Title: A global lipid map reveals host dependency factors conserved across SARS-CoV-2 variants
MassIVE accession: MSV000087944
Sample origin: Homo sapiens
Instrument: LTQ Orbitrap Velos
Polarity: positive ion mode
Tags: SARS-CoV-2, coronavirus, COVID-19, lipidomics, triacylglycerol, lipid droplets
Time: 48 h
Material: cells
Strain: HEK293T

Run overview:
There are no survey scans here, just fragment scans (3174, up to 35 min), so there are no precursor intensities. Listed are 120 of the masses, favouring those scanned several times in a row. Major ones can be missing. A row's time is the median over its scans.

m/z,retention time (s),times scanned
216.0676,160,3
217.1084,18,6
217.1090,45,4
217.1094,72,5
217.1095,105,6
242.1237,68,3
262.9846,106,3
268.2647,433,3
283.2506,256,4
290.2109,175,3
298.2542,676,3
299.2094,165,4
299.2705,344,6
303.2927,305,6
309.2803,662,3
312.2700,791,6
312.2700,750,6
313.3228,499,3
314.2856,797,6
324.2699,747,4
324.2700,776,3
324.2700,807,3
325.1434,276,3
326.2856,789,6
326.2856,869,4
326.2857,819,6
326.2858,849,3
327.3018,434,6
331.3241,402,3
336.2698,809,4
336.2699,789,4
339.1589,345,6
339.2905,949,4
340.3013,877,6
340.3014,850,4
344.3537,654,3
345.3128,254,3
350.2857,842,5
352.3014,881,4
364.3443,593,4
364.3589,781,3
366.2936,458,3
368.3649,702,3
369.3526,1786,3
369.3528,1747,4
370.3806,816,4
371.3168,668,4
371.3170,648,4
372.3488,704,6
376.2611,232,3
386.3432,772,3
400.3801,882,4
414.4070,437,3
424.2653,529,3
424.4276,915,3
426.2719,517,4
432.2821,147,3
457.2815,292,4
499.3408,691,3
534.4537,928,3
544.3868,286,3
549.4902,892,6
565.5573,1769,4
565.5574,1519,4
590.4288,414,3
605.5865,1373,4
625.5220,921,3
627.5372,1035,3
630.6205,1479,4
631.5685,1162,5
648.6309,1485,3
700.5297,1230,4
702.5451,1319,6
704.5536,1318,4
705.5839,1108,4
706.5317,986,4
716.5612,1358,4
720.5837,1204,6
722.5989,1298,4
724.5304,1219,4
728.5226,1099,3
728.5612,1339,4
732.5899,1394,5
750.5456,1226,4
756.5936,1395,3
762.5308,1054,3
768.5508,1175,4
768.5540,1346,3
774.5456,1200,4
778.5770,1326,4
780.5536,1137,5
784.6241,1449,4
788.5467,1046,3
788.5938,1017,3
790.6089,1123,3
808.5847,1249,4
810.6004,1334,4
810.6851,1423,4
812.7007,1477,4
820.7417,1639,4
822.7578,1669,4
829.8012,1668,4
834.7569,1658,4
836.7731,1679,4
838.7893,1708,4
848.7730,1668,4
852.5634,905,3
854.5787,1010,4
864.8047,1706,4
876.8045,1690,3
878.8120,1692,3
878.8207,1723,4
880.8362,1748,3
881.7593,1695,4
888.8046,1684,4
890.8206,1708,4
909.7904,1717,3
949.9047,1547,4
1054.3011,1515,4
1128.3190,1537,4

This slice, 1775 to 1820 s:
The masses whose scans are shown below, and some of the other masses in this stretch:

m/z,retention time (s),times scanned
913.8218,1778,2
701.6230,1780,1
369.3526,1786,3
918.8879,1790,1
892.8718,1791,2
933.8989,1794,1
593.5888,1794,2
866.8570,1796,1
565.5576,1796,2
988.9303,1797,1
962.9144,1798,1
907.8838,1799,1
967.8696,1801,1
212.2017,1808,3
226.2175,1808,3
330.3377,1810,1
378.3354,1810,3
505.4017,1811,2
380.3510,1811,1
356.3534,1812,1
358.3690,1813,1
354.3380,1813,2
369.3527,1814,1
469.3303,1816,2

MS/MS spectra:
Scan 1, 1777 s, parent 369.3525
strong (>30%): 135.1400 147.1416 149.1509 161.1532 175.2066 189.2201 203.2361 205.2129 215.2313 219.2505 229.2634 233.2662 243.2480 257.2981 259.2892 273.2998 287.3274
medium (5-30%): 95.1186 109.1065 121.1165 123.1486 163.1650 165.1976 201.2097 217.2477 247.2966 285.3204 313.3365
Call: Tentative composition C27H45+. This scan alone may not settle the call. Some main peaks are unassigned, so the spectrum may be mixed.

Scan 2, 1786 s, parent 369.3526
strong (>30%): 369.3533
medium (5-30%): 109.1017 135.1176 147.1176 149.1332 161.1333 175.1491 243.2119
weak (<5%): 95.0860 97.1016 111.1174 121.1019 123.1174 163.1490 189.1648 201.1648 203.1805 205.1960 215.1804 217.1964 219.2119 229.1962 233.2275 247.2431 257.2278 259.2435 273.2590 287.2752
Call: Fragments: 175.1491 C13H19+, 161.1333 C12H17+, 147.1176 C11H15+, 135.1176 C10H15+. Composition C27H45+; not identified further. Likely class: Steroids and steroid derivatives.

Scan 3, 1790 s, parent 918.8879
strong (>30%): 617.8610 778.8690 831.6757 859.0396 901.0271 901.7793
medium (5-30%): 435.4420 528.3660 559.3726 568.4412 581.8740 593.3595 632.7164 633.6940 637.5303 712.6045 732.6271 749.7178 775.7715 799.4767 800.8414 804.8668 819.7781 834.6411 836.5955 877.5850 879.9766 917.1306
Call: Tentative composition C59H116NO5+. This scan alone may not settle the call.

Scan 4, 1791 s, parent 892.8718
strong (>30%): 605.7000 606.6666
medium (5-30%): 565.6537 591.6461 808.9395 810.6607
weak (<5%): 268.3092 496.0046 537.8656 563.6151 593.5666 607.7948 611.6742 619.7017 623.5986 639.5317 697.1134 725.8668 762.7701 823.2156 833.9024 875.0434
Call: Assigned product ions: 605.7000 C43H89+, 591.6461 C41H83O+. Tentative composition C57H114NO5+.

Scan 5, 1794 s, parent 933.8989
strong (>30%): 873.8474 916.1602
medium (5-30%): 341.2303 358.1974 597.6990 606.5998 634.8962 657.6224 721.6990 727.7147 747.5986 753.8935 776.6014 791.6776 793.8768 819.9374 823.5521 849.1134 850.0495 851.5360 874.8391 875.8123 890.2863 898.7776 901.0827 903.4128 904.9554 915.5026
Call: Tentative composition C59H117N2O5+. This ion alone may not settle the call.

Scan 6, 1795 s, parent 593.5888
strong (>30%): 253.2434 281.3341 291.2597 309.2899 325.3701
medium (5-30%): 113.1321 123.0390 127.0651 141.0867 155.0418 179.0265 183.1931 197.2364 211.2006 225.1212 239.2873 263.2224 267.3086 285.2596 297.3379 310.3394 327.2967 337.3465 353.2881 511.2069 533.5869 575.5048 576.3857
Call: Tentative composition C39H77O3+. This scan alone may not settle the call. Some main peaks are unassigned, so the spectrum may be mixed.

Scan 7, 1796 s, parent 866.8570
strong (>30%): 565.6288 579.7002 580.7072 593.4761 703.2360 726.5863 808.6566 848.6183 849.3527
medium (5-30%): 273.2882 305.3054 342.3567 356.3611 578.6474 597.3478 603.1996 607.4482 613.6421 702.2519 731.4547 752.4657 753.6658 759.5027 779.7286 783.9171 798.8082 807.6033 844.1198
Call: Tentative composition C55H112NO5+. This scan alone may not settle the call.

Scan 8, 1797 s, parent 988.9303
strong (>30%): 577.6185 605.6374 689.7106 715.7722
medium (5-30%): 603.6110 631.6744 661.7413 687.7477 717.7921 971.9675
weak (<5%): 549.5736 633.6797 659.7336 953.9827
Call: Assigned ions: 715.7722 C50H99O+, 603.6110 C41H79O2+. Tentative composition C63H122NO6+.

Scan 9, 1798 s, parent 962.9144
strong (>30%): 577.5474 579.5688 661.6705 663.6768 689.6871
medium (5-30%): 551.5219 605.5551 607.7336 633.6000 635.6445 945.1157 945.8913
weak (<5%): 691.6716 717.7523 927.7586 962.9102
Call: Assigned product ions: 945.8913 C61H117O6+, 717.7523 C49H97O2+. Tentative composition C61H120NO6+.

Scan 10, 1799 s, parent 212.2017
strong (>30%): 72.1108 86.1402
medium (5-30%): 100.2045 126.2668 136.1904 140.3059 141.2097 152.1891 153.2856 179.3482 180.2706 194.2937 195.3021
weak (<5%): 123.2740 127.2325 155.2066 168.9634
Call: Composition C13H26NO+; not identified further. Some main peaks are unassigned, so the spectrum may be mixed.

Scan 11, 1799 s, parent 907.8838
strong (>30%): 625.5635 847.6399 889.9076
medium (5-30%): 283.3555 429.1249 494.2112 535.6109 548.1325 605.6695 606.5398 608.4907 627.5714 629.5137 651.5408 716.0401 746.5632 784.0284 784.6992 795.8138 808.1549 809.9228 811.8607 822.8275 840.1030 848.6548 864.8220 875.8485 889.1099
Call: Tentative composition C57H115N2O5+. This ion alone may not settle the call.

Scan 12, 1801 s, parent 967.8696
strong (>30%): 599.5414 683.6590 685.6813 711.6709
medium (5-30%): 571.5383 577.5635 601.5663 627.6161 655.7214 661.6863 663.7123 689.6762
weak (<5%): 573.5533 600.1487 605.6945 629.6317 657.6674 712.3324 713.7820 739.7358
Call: Composition C61H116NaO6+; not identified further. This ion alone may not settle the call.

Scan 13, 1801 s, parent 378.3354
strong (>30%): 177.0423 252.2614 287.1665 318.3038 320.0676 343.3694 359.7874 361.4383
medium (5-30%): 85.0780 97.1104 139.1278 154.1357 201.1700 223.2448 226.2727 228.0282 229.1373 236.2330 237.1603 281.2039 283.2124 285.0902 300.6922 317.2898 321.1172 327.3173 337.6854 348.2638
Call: Tentative composition C22H45NNaO2+. This ion alone may not settle the call. Some main peaks are unassigned, so the spectrum may be mixed.

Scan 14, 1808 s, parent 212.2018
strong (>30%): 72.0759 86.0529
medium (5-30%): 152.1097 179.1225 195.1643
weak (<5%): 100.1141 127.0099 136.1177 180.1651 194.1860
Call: Tentative composition C13H26NO+. This scan alone may not settle the call. Some main peaks are unassigned, so the spectrum may be mixed.

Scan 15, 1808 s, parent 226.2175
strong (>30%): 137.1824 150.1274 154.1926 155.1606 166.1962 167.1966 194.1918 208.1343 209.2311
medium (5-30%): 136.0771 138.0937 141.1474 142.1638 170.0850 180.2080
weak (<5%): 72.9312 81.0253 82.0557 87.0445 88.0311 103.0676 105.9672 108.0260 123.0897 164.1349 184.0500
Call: Tentative composition C14H28NO+. This scan alone may not settle the call. Some main peaks are unassigned, so the spectrum may be mixed.

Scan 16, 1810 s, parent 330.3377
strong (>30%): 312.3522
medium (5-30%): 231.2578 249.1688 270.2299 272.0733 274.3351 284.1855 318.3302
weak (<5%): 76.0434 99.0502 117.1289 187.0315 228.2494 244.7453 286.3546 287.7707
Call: Tentative composition C20H44NO2+. Some main peaks are unassigned, so the spectrum may be mixed.

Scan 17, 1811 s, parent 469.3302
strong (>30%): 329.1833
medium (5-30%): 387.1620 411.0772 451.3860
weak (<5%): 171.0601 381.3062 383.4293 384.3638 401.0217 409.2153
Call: Tentative composition C28H46NaO4+. This scan alone may not settle the call. Some main peaks are unassigned, so the spectrum may be mixed.

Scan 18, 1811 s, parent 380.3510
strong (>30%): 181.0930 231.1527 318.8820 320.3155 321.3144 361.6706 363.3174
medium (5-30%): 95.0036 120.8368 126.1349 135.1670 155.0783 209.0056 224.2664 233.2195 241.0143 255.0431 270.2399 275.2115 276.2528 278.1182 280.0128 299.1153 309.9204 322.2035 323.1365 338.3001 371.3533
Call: Composition C22H47NNaO2+; not identified further. This ion alone may not settle the call. Some main peaks are unassigned, so the spectrum may be mixed.

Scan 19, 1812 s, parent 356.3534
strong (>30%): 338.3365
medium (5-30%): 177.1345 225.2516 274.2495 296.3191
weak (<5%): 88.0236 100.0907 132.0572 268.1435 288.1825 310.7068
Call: Tentative composition C22H46NO2+. Some main peaks are unassigned, so the spectrum may be mixed.

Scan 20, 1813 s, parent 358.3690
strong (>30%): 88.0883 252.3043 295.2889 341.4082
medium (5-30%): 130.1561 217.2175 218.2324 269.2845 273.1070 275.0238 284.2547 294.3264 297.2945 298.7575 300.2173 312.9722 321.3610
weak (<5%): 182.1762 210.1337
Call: Assigned product ions: 269.2845 C18H37O+, 217.2175 C13H29O2+. Composition C22H48NO2+; not identified further. Some main peaks are unassigned, so the spectrum may be mixed.

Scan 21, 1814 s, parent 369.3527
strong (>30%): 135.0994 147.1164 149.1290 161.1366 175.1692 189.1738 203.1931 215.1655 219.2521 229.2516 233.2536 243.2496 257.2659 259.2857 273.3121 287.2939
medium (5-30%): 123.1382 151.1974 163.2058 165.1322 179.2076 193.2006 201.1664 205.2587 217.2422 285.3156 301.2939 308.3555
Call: Composition C27H45+; not identified further. This scan alone may not settle the call. Some main peaks are unassigned, so the spectrum may be mixed.

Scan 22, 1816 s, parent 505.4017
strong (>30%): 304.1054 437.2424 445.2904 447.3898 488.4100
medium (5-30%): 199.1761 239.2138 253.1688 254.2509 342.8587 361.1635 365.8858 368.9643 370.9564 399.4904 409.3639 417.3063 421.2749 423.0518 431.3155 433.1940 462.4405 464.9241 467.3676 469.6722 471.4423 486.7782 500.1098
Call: Tentative composition C30H53N2O4+. This scan alone may not settle the call. Some main peaks are unassigned, so the spectrum may be mixed.

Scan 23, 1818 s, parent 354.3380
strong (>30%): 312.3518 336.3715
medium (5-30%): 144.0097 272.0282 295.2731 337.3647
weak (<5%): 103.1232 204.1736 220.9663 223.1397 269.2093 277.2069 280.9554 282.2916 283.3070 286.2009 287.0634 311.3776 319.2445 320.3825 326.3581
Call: Tentative composition C22H44NO2+. This scan alone may not settle the call. Some main peaks are unassigned, so the spectrum may be mixed.

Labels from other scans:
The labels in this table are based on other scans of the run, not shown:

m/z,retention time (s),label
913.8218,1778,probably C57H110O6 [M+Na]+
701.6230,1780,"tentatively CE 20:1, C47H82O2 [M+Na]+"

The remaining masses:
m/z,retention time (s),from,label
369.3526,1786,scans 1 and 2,tentatively C27H45+ (the spectrum may be mixed)
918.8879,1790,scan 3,tentatively C59H116NO5+
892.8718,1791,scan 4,tentatively C57H114NO5+
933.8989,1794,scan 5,tentatively C59H117N2O5+
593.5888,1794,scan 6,tentatively C39H77O3+ (the spectrum may be mixed)
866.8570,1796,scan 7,tentatively C55H112NO5+
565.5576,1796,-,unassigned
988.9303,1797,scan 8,tentatively C63H122NO6+
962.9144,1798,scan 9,tentatively C61H120NO6+
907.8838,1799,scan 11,tentatively C57H115N2O5+
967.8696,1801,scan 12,probably C61H116NaO6+
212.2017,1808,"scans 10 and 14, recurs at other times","probably C13H26NO+ (the spectrum may be mixed) (perhaps background, or a peak's tail)"
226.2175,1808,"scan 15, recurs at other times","tentatively C14H28NO+ (the spectrum may be mixed) (perhaps background, or a peak's tail)"
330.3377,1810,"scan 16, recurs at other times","tentatively C20H44NO2+ (the spectrum may be mixed) (perhaps background, or a peak's tail)"
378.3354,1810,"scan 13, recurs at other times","tentatively C22H45NNaO2+ (the spectrum may be mixed) (perhaps background, or a peak's tail)"
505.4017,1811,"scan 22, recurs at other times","tentatively C30H53N2O4+ (the spectrum may be mixed) (perhaps background, or a peak's tail)"
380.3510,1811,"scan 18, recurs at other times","probably C22H47NNaO2+ (the spectrum may be mixed) (perhaps background, or a peak's tail)"
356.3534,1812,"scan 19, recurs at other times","tentatively C22H46NO2+ (the spectrum may be mixed) (perhaps background, or a peak's tail)"
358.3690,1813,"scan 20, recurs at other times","probably C22H48NO2+ (the spectrum may be mixed) (perhaps background, or a peak's tail)"
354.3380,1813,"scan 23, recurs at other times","tentatively C22H44NO2+ (the spectrum may be mixed) (perhaps background, or a peak's tail)"
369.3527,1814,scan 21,probably C27H45+ (the spectrum may be mixed)
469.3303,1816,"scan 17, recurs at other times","tentatively C28H46NaO4+ (the spectrum may be mixed) (perhaps background, or a peak's tail)"